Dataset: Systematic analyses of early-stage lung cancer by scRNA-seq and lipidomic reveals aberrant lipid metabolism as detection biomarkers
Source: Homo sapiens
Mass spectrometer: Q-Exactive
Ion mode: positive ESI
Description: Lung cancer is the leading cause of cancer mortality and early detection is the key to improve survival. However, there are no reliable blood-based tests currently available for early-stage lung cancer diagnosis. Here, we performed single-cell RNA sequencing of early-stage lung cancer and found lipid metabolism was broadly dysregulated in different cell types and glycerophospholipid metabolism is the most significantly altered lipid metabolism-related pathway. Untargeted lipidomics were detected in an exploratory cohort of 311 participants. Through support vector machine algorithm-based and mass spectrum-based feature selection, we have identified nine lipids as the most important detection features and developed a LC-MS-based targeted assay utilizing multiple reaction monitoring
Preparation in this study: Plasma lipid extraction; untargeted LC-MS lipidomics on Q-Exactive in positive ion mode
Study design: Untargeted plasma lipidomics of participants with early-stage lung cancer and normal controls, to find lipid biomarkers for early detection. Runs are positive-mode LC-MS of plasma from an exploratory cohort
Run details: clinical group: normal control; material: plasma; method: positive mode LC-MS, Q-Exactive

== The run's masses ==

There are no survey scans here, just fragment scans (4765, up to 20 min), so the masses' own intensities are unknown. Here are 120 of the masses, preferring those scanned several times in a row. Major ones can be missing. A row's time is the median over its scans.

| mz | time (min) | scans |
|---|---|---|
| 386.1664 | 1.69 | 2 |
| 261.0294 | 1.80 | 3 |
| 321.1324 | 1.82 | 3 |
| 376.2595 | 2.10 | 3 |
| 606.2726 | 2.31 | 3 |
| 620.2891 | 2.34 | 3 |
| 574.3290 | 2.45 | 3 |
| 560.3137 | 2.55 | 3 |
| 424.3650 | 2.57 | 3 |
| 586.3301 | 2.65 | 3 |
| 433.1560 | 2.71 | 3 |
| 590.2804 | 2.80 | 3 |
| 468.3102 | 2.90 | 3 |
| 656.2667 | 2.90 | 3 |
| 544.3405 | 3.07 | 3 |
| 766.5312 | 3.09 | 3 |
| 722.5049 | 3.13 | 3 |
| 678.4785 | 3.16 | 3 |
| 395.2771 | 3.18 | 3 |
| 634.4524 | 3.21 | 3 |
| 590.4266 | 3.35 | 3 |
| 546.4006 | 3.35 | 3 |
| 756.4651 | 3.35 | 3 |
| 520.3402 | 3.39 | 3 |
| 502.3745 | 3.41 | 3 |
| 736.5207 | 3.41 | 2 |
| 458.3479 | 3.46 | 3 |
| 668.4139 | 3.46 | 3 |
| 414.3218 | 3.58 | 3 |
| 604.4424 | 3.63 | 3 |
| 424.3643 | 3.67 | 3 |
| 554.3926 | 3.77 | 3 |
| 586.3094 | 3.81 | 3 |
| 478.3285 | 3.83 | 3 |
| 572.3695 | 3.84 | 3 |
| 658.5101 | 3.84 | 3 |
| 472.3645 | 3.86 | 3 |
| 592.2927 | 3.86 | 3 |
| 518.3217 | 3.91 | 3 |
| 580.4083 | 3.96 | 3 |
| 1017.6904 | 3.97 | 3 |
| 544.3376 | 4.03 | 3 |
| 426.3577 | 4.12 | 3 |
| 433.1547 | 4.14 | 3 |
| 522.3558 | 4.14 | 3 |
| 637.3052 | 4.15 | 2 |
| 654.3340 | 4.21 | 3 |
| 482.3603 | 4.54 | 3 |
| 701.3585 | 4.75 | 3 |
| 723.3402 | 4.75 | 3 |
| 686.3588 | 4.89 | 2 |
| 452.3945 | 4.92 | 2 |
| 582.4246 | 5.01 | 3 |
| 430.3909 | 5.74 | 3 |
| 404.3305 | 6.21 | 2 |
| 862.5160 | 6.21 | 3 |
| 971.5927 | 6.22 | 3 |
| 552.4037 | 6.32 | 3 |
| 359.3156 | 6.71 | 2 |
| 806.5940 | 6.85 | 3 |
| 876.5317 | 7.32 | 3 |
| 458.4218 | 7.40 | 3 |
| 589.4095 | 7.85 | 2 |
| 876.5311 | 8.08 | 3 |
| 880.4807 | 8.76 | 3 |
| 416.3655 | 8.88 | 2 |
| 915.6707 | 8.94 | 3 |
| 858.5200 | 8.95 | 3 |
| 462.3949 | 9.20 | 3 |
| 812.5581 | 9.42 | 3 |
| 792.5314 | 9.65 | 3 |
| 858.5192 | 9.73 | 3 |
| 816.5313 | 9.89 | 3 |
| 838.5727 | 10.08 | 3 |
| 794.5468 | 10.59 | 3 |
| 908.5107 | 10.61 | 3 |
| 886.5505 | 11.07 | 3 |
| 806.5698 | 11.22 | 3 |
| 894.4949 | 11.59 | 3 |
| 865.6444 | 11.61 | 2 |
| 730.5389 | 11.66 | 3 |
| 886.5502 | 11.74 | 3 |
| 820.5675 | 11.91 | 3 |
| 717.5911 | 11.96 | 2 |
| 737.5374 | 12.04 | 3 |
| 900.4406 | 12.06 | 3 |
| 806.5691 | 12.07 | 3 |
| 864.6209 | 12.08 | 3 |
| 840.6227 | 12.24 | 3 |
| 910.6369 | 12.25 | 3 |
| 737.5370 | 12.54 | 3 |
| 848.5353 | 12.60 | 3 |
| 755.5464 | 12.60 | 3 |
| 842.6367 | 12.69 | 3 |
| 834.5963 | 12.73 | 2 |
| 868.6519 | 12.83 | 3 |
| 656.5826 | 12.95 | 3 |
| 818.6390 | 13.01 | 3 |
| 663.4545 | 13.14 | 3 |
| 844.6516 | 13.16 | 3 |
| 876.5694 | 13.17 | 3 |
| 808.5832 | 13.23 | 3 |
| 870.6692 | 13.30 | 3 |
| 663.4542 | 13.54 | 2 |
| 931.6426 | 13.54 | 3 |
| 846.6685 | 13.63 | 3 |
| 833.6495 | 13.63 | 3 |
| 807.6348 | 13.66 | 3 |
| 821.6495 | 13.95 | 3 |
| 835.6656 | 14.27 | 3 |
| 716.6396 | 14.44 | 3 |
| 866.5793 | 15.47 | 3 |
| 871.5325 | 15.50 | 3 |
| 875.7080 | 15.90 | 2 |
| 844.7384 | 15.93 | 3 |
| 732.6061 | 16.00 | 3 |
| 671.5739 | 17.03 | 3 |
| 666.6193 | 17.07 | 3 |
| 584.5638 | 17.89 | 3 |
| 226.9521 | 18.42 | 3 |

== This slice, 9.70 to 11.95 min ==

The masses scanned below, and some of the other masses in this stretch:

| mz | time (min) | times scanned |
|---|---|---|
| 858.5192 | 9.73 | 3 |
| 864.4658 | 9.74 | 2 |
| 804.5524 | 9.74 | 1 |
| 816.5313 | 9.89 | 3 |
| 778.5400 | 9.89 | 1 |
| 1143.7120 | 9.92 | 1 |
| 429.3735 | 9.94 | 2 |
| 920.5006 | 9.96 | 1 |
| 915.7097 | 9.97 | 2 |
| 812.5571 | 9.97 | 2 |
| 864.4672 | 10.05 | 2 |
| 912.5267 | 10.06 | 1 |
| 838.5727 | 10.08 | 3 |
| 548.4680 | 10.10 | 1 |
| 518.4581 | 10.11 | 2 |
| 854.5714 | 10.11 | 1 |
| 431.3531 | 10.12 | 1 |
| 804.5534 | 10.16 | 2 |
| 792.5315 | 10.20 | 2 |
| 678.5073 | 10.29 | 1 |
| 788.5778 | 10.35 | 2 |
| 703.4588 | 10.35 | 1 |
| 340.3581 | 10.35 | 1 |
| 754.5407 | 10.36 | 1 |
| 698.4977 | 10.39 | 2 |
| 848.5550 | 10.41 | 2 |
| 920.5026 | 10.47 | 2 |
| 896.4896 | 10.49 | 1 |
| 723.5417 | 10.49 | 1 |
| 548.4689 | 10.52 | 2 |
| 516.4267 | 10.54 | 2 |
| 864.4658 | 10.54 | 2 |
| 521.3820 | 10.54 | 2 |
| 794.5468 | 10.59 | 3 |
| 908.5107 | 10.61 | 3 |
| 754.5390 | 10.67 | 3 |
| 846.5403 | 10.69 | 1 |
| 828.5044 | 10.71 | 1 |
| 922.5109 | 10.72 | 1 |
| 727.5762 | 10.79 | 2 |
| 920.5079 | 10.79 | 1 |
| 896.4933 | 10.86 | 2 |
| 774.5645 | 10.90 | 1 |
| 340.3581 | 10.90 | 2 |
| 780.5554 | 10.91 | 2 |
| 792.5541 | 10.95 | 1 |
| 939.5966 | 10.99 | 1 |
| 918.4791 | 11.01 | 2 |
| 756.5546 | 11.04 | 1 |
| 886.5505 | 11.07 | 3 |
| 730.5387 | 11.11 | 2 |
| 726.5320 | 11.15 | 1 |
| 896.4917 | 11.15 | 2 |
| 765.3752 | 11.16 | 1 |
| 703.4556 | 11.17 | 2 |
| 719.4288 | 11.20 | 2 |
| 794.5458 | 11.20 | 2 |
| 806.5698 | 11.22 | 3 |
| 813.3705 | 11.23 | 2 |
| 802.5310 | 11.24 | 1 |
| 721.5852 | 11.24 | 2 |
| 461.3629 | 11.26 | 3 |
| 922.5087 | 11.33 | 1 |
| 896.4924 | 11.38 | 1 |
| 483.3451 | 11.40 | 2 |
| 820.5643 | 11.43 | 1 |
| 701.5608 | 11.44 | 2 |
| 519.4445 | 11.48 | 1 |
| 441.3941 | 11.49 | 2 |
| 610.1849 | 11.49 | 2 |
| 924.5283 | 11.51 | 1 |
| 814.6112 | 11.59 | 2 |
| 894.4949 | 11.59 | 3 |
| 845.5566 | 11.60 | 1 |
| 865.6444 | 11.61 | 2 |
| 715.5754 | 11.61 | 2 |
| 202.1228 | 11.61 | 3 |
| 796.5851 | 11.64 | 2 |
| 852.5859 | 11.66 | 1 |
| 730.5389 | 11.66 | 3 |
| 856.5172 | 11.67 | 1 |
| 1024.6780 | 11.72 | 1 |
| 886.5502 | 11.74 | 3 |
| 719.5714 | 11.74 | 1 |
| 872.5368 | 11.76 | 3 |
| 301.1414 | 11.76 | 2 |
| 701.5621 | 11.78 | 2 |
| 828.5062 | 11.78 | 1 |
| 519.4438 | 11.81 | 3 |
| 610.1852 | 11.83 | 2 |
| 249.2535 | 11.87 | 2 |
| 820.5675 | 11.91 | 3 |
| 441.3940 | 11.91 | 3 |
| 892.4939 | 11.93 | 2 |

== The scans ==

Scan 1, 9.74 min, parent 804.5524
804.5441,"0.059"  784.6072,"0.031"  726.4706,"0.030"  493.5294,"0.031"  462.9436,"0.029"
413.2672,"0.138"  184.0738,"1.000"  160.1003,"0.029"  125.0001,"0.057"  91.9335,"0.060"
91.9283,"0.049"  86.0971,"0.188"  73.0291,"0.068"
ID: PC 38:7, C46H78NO8P, [M+H]+; phosphatidylcholine by its class-specific fragments. Only the total of carbons and double bonds is known.
Fragment ions: 413.2672 C19H42O7P+; 184.0738 C5H15NO4P+; 125.0001 C2H6O4P+; 86.0971 C5H12N+; 73.0291 C3H5O2+

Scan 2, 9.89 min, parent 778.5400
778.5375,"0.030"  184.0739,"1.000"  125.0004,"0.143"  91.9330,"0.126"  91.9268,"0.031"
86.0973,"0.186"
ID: [M+H]+ of PC 36:6, C44H76NO8P (rule-based lipid annotation).
Fragment ions: 778.5375 C44H77NO8P+ precursor; 184.0739 C5H15NO4P+; 125.0004 C2H6O4P+; 86.0973 C5H12N+

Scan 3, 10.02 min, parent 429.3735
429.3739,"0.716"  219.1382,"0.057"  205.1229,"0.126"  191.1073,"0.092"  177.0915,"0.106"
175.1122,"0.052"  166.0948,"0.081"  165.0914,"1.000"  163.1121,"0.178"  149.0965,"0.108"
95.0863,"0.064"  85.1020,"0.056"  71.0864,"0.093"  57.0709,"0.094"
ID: The ion is C29H49O2+. Estimated probability 0.99.
Fragment ions: 429.3739 C29H49O2+ precursor; 219.1382 C14H19O2+; 205.1229 C13H17O2+; 191.1073 C12H15O2+; 177.0915 C11H13O2+; 175.1122 C12H15O+; 165.0914 C10H13O2+; 163.1121 C11H15O+; 149.0965 C10H13O+; 95.0863 C7H11+; 85.1020 C6H13+; 71.0864 C5H11+; 57.0709 C4H9+

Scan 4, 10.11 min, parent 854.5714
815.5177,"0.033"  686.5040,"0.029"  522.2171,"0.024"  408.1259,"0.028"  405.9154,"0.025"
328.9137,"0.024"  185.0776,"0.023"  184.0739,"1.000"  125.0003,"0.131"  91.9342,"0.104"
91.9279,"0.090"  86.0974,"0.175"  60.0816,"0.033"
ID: phosphatidylcholine; PC 42:10; C50H80NO8P; [M+H]+.
Fragment ions: 184.0739 C5H15NO4P+; 125.0003 C2H6O4P+; 86.0974 C5H12N+

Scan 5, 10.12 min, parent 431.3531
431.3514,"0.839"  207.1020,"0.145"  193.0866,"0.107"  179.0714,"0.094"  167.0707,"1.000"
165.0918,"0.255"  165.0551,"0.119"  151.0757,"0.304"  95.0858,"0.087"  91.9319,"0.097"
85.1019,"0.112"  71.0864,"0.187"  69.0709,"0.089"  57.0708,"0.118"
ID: The ion is C28H47O3+. Estimated probability 0.99.
Fragment ions: 431.3514 C28H47O3+ precursor; 207.1020 C12H15O3+; 193.0866 C11H13O3+; 179.0714 C10H11O3+; 167.0707 C9H11O3+; 165.0918 C10H13O2+; 165.0551 C9H9O3+; 151.0757 C9H11O2+; 95.0858 C7H11+; 85.1019 C6H13+; 71.0864 C5H11+; 69.0709 C5H9+; 57.0708 C4H9+

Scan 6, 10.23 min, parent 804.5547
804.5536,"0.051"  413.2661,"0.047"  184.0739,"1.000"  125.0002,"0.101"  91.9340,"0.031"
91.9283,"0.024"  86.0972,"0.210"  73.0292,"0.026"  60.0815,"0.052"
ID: Level 3: PC 38:7 | C46H78NO8P | [M+H]+.
Fragment ions: 804.5536 C46H79NO8P+ precursor; 184.0739 C5H15NO4P+; 125.0002 C2H6O4P+; 86.0972 C5H12N+; 60.0815 C3H10N+

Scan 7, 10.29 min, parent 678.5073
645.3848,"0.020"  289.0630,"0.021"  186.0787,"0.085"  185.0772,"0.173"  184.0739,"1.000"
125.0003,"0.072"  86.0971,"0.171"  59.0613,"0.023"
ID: phosphatidylcholine; PC 28:0; C36H72NO8P; [M+H]+.
Fragment ions: 184.0739 C5H15NO4P+; 125.0003 C2H6O4P+; 86.0971 C5H12N+

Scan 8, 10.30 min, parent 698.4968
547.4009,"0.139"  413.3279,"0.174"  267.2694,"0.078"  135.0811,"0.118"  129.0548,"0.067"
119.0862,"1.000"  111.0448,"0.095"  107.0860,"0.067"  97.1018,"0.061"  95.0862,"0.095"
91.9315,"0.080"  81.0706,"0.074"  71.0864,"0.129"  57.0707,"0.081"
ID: Ion C42H68NO7+, likely [M+NH4]+ of C42H64O7; structure open. Estimated probability 0.91.
Possible structures for C42H64O7 [M+NH4]+ (probability): CCCCCCCCCCCCCCCCCC(=O)OCC(O)C1OC(c2ccc(C)c(C)c2)OC2COC(c3ccc(C)c(C)c3)OC21 0.47; not listed 0.53
Fragment ions: 547.4009 C33H55O6+ loss of C9H13NO; 413.3279 C24H45O5+; 267.2694 C18H35O+; 135.0811 C9H11O+; 129.0548 C6H9O3+; 119.0862 C9H11+; 111.0448 C6H7O2+; 107.0860 C8H11+; 97.1018 C7H13+; 95.0862 C7H11+; 81.0706 C6H9+; 71.0864 C5H11+; 57.0707 C4H9+

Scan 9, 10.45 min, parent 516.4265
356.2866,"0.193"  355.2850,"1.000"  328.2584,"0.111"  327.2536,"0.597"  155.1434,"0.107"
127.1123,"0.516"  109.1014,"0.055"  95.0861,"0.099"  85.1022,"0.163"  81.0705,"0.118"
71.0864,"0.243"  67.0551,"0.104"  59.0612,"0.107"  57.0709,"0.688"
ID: Ion C29H58NO6+, likely [M+NH4]+ of C29H54O6; structure open. Estimated probability 0.97.
Fragment ions: 355.2850 C21H39O4+ loss of C8H19NO2; 327.2536 C19H35O4+ loss of C10H23NO2; 155.1434 C10H19O+; 127.1123 C8H15O+; 109.1014 C8H13+; 95.0861 C7H11+; 85.1022 C6H13+; 81.0705 C6H9+; 71.0864 C5H11+; 67.0551 C5H7+; 57.0709 C4H9+

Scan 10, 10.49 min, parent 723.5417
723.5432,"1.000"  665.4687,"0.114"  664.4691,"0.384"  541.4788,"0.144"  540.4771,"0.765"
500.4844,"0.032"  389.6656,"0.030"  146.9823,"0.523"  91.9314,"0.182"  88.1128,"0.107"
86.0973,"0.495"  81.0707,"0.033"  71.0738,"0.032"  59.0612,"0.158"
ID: [M+Na]+ of SM 34:2;O2, C39H77N2O6P. Estimated probability 0.98.
Fragment ions: 723.5432 C39H77N2NaO6P+ precursor; 665.4687 C35H67N2NaO6P+ loss of C4H10; 664.4691 C36H68NNaO6P+ loss of C3H9N; 88.1128 C5H14N+; 86.0973 C5H12N+; 81.0707 C6H9+; 59.0612 C2H7N2+

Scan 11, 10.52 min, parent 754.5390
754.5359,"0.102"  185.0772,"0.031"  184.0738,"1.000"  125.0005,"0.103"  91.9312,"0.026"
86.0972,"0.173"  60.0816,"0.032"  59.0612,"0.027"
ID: Level 3: PC 34:4 | C42H76NO8P | [M+H]+.
Fragment ions: 754.5359 C42H77NO8P+ precursor; 184.0738 C5H15NO4P+; 125.0005 C2H6O4P+; 86.0972 C5H12N+

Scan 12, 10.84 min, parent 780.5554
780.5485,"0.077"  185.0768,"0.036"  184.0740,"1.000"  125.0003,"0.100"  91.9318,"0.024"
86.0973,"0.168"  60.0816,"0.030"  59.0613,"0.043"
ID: Fragments are those of a phosphatidylcholine. Mass fits PC 36:5, C44H78NO8P, as [M+H]+. Only the total of carbons and double bonds is known.
Fragment ions: 184.0740 C5H15NO4P+; 125.0003 C2H6O4P+; 86.0973 C5H12N+

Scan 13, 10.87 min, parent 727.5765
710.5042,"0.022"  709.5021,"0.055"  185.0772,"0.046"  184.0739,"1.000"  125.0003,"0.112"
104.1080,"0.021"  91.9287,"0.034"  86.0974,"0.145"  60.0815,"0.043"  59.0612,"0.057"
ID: Fragments are those of a sphingomyelin. Mass fits SM 36:3;O2, C41H79N2O6P, as [M+H]+.
Fragment ions: 184.0739 C5H15NO4P+; 125.0003 C2H6O4P+; 86.0974 C5H12N+; 60.0815 C3H10N+; 59.0612 C2H7N2+

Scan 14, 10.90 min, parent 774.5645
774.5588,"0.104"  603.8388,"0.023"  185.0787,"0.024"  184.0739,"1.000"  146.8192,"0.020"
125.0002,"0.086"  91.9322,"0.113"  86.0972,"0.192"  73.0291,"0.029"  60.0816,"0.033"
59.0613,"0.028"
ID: The ion is C42H81NO9P+. Estimated probability 0.95.
Fragment ions: 184.0739 C5H15NO4P+; 125.0002 C2H6O4P+; 86.0972 C5H12N+

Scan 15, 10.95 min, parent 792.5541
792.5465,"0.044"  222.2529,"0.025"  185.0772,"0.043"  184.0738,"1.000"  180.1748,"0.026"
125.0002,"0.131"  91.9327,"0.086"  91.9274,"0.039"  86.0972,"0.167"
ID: The ion is C45H79NO8P+. Estimated probability 0.99.
Fragment ions: 184.0738 C5H15NO4P+; 125.0002 C2H6O4P+; 86.0972 C5H12N+

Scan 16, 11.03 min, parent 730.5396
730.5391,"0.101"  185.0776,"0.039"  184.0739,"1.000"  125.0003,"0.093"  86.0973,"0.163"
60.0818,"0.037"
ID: Lipid: PC 32:2 (C40H76NO8P, [M+H]+).
Fragment ions: 730.5391 C40H77NO8P+ precursor; 184.0739 C5H15NO4P+; 125.0003 C2H6O4P+; 86.0973 C5H12N+

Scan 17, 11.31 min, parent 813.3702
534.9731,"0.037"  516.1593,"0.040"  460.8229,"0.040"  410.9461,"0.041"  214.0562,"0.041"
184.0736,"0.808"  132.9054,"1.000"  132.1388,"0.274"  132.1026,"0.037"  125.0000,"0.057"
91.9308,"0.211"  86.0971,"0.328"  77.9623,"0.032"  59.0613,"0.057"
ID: Low-mass fragments fit 132.1388 C7H18NO+, 86.0971 C5H12N+, 59.0613 C2H7N2+.

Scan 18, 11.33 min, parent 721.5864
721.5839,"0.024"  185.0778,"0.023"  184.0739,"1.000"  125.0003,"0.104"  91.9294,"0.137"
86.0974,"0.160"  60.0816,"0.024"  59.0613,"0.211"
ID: A weak lead: SM 34:0;O3, C39H81N2O7P, [M+H]+. This scan alone may not settle the call. Estimated probability 0.67.
Fragment ions: 721.5839 C39H82N2O7P+ precursor; 184.0739 C5H15NO4P+; 125.0003 C2H6O4P+; 86.0974 C5H12N+; 59.0613 C2H7N2+

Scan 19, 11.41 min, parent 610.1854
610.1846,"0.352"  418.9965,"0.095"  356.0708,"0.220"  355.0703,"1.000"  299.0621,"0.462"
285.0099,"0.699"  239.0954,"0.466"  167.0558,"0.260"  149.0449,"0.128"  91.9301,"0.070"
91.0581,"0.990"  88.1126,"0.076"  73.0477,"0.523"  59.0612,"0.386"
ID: Reads as siloxane background ion. Estimated probability 0.95.

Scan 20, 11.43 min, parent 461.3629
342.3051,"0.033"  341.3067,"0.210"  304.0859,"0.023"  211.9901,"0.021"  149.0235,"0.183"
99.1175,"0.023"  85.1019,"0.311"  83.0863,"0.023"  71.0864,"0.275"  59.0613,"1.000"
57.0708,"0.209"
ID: The ion is C29H49O4+. Estimated probability 0.96.
Fragment ions: 341.3067 C21H41O3+ loss of C8H8O; 149.0235 C8H5O3+; 85.1019 C6H13+; 71.0864 C5H11+; 57.0708 C4H9+

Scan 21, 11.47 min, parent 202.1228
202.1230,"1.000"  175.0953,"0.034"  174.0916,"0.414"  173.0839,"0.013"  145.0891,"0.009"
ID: Tentatively 6-ethoxy-2,4-dimethylquinoline, CCOc1ccc2nc(C)cc(C)c2c1 (C13H15NO, [M+H]+). Estimated probability 0.67.
Possible structures for C13H15NO [M+H]+ (probability): 6-ethoxy-2,4-dimethylquinoline, CCOc1ccc2nc(C)cc(C)c2c1 0.67; not listed 0.33
Fragment ions: 202.1230 C13H16NO+ precursor; 174.0916 C11H12NO+ loss of C2H4

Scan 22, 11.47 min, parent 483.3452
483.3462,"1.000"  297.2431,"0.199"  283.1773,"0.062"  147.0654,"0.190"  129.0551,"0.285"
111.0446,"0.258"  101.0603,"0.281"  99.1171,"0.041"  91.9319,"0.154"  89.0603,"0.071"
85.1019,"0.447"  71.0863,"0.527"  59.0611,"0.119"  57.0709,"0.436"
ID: [M+Na]+ of C29H48O4; a weak lead is 2-O-(8-methylnonyl) 1-O-undecyl benzene-1,2-dicarboxylate, CCCCCCCCCCCOC(=O)c1ccccc1C(=O)OCCCCCCCC(C)C or something close to it. This ion alone may not settle the call. Estimated probability 0.51.
Fragment ions: 483.3462 C29H48NaO4+ precursor; 147.0654 C6H11O4+; 129.0551 C6H9O3+; 111.0446 C6H7O2+; 101.0603 C5H9O2+; 99.1171 C7H15+; 85.1019 C6H13+; 71.0863 C5H11+; 57.0709 C4H9+

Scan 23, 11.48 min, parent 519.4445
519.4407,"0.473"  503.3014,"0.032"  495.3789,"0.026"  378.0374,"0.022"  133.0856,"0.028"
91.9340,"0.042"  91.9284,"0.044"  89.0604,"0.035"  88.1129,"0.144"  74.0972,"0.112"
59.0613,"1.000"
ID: Low-mass fragments fit 88.1129 C5H14N+, 74.0972 C4H12N+, 59.0613 C2H7N2+.

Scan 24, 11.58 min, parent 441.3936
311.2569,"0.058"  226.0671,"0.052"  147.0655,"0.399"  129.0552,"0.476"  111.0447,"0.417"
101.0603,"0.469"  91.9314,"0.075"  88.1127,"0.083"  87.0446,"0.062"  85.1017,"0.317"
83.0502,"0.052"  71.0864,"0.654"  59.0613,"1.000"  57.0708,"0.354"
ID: Ion C27H53O4+, likely [M+H]+ of C27H52O4; structure open. Estimated probability 0.90.
Possible structures for C27H52O4 [M+H]+ (probability): CCCCCCCCCCCCCOC(=O)CCCCC(=O)OCCCCCCCC (in silico) 0.14; not listed 0.86
Fragment ions: 147.0655 C6H11O4+; 129.0552 C6H9O3+; 111.0447 C6H7O2+; 101.0603 C5H9O2+; 87.0446 C4H7O2+; 85.1017 C6H13+; 83.0502 C5H7O+; 71.0864 C5H11+; 57.0708 C4H9+

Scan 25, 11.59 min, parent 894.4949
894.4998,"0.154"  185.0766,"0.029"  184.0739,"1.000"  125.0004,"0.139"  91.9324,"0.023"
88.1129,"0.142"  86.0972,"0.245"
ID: Low-mass fragments fit 88.1129 C5H14N+, 86.0972 C5H12N+.

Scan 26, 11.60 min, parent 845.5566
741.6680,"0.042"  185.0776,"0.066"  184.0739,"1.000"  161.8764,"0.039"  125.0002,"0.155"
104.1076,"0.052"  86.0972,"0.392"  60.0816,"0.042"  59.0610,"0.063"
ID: Low-mass fragments fit 104.1076 C5H14NO+, 86.0972 C5H12N+, 59.0610 C2H7N2+.

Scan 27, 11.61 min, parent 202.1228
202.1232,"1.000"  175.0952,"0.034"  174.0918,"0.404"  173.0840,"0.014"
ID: Tentatively 6-ethoxy-2,4-dimethylquinoline, CCOc1ccc2nc(C)cc(C)c2c1 (C13H15NO, [M+H]+). Estimated probability 0.66.
Possible structures for C13H15NO [M+H]+ (probability): 6-ethoxy-2,4-dimethylquinoline, CCOc1ccc2nc(C)cc(C)c2c1 0.66; not listed 0.34
Fragment ions: 202.1232 C13H16NO+ precursor; 174.0918 C11H12NO+ loss of C2H4

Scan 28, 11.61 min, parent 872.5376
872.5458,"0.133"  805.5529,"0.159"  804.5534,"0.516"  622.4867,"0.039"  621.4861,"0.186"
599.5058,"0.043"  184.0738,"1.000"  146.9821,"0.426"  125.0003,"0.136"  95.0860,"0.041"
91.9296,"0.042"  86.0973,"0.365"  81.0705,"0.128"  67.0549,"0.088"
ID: Low-mass fragments fit 86.0973 C5H12N+, 81.0705 C6H9+, 67.0549 C5H7+.

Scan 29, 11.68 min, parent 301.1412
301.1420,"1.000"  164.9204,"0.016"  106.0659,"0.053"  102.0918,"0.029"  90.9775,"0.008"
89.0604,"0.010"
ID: Low-mass fragments fit 106.0659 C7H8N+, 89.0604 C4H9O2+. Commonly read as 89.0604 (polyethylene glycol unit), though other structures fit.

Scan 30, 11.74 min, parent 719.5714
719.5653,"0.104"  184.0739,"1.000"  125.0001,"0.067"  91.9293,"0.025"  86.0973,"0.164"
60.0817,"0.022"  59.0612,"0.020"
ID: Ion C39H80N2O7P+, likely [M+H]+ of C39H79N2O7P; structure open. Estimated probability 0.86.
Fragment ions: 184.0739 C5H15NO4P+; 86.0973 C5H12N+

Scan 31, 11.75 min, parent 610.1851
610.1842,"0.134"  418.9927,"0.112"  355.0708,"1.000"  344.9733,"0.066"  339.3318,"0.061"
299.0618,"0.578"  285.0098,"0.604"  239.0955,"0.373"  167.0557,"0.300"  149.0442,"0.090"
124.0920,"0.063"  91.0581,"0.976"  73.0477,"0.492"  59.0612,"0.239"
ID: Reads as siloxane background ion. Estimated probability 0.95.

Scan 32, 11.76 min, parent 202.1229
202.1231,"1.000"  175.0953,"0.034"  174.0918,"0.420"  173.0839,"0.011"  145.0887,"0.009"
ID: Tentatively 6-ethoxy-2,4-dimethylquinoline, CCOc1ccc2nc(C)cc(C)c2c1 (C13H15NO, [M+H]+). Estimated probability 0.66.
Possible structures for C13H15NO [M+H]+ (probability): 6-ethoxy-2,4-dimethylquinoline, CCOc1ccc2nc(C)cc(C)c2c1 0.66; not listed 0.34
Fragment ions: 202.1231 C13H16NO+ precursor; 174.0918 C11H12NO+ loss of C2H4

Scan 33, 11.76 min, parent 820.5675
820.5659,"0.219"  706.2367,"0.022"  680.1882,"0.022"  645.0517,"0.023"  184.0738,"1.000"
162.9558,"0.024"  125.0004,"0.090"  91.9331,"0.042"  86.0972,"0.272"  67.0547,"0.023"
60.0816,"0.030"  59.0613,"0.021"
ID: Best ion formula, uncertain: C43H83NO11P+. Estimated probability 0.63. Class: Glycerophospholipids.
Fragment ions: 820.5659 C43H83NO11P+ precursor; 184.0738 C5H15NO4P+; 125.0004 C2H6O4P+; 86.0972 C5H12N+

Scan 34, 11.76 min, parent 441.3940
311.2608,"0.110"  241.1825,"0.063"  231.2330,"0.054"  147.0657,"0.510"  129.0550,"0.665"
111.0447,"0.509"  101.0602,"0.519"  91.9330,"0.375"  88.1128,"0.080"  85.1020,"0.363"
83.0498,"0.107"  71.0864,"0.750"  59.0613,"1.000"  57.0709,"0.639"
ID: Ion C27H53O4+, likely [M+H]+ of C27H52O4; structure open. Estimated probability 0.90.
Possible structures for C27H52O4 [M+H]+ (probability): CCCCCCCCCCCCCOC(=O)CCCCC(=O)OCCCCCCCC (in silico) 0.14; not listed 0.86
Fragment ions: 311.2608 C19H35O3+ loss of C8H18O; 241.1825 C14H25O3+; 231.2330 C14H31O2+; 147.0657 C6H11O4+; 129.0550 C6H9O3+; 111.0447 C6H7O2+; 101.0602 C5H9O2+; 85.1020 C6H13+; 83.0498 C5H7O+; 71.0864 C5H11+; 57.0709 C4H9+

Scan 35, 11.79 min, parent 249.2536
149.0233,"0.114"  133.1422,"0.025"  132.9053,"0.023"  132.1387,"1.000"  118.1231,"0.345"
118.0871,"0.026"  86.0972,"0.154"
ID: Low-mass fragments fit 132.1387 C7H18NO+, 118.1231 C6H16NO+.

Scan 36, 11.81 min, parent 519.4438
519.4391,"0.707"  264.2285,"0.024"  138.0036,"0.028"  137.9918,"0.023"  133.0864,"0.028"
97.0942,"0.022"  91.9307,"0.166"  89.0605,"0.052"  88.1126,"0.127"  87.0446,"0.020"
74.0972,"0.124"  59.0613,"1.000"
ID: Low-mass fragments fit 89.0605 C4H9O2+, 88.1126 C5H14N+, 74.0972 C4H12N+, 59.0613 C2H7N2+.

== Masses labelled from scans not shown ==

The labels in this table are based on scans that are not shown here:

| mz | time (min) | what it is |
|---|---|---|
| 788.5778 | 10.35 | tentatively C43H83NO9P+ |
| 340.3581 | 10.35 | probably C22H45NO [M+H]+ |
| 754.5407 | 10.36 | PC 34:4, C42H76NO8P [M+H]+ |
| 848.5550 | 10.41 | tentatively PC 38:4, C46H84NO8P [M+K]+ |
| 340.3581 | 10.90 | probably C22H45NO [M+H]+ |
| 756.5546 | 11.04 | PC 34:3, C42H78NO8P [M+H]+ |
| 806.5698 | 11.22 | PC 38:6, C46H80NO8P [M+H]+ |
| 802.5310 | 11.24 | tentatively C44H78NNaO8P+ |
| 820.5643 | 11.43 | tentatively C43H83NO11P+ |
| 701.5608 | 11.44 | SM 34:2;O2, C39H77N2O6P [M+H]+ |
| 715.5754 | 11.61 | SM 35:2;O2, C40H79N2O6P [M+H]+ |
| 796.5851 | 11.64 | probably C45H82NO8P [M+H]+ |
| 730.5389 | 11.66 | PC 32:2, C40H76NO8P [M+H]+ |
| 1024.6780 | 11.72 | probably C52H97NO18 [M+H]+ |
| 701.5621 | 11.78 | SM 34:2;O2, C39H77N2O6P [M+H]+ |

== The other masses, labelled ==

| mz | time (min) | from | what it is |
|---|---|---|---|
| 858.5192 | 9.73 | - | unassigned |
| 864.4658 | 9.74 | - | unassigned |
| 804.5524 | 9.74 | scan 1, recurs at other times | PC 38:7, C46H78NO8P [M+H]+ (perhaps background, or a peak's tail) |
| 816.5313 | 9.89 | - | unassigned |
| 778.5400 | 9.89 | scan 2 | PC 36:6, C44H76NO8P [M+H]+ |
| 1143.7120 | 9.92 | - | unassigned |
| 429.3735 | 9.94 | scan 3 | C29H49O2+ |
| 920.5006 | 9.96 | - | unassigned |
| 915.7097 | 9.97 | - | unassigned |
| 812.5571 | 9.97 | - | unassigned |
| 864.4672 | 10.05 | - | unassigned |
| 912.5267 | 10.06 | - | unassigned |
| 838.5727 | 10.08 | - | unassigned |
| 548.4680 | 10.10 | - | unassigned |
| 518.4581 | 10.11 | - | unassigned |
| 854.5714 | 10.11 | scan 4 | PC 42:10, C50H80NO8P [M+H]+ |
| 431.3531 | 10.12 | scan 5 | C28H47O3+ |
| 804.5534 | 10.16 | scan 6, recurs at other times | PC 38:7, C46H78NO8P [M+H]+ (perhaps background, or a peak's tail) |
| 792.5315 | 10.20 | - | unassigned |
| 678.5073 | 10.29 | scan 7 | PC 28:0, C36H72NO8P [M+H]+ |
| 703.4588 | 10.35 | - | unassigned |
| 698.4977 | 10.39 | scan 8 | probably C42H64O7 [M+NH4]+ |
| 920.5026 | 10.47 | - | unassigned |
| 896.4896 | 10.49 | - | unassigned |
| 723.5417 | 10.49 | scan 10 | SM 34:2;O2, C39H77N2O6P [M+Na]+ |
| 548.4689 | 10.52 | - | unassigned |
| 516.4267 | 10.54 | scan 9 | probably C29H54O6 [M+NH4]+ |
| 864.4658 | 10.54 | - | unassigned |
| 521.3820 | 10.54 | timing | probably [M+Na]+ of the molecule that gives 516.4267 (C29H54O6) |
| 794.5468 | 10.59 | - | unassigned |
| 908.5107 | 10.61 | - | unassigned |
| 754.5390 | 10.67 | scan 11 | PC 34:4, C42H76NO8P [M+H]+ |
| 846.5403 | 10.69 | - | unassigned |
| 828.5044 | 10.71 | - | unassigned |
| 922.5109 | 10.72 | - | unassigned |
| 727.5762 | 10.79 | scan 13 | SM 36:3;O2, C41H79N2O6P [M+H]+ |
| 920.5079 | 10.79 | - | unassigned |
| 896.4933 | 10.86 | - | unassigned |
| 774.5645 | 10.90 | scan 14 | C42H81NO9P+ |
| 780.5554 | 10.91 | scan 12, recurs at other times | PC 36:5, C44H78NO8P [M+H]+ (perhaps background, or a peak's tail) |
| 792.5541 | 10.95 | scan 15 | C45H79NO8P+ |
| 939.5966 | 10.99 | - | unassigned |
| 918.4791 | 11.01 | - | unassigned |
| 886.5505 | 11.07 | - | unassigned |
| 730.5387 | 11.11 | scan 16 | PC 32:2, C40H76NO8P [M+H]+ |
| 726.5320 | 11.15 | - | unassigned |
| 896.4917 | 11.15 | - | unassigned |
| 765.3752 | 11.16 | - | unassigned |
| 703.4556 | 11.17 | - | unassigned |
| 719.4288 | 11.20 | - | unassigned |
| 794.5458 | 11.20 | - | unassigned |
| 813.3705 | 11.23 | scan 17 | unassigned |
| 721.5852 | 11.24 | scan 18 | tentatively SM 34:0;O3, C39H81N2O7P [M+H]+ |
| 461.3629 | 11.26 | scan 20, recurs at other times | C29H49O4+ (perhaps background, or a peak's tail) |
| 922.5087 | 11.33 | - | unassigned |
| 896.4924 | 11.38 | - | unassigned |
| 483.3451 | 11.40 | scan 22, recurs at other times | tentatively 2-O-(8-methylnonyl) 1-O-undecyl benzene-1,2-dicarboxylate or an isomer, C29H48O4 [M+Na]+, usually a lab contaminant (perhaps background, or a peak's tail) |
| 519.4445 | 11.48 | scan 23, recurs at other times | unassigned (perhaps background, or a peak's tail) |
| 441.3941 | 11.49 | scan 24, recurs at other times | probably C27H52O4 [M+H]+ (perhaps background, or a peak's tail) |
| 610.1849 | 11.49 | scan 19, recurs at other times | probably a siloxane background ion (perhaps background, or a peak's tail) |
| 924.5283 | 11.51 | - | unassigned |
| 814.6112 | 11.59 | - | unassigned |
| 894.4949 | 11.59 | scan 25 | unassigned |
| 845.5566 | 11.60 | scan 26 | unassigned |
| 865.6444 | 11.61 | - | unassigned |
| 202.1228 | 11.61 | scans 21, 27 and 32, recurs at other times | tentatively 6-ethoxy-2,4-dimethylquinoline, C13H15NO [M+H]+ (perhaps background, or a peak's tail) |
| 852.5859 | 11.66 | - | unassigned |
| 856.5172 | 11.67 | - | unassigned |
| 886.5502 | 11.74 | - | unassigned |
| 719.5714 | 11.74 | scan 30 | probably C39H79N2O7P [M+H]+ |
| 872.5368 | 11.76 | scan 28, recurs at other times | unassigned (perhaps background, or a peak's tail) |
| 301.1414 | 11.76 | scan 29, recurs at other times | unassigned (perhaps background, or a peak's tail) |
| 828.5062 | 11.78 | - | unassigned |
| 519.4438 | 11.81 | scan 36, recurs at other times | unassigned (perhaps background, or a peak's tail) |
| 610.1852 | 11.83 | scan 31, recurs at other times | probably a siloxane background ion (perhaps background, or a peak's tail) |
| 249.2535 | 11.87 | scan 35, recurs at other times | unassigned (perhaps background, or a peak's tail) |
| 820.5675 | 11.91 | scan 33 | tentatively C43H83NO11P+ |
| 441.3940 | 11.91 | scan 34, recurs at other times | probably C27H52O4 [M+H]+ (perhaps background, or a peak's tail) |
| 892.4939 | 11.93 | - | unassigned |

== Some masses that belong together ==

- At 10.54 min, 2 masses probably come from one molecule, C29H54O6: 516.4267 [M+NH4]+ and 521.3820 [M+Na]+.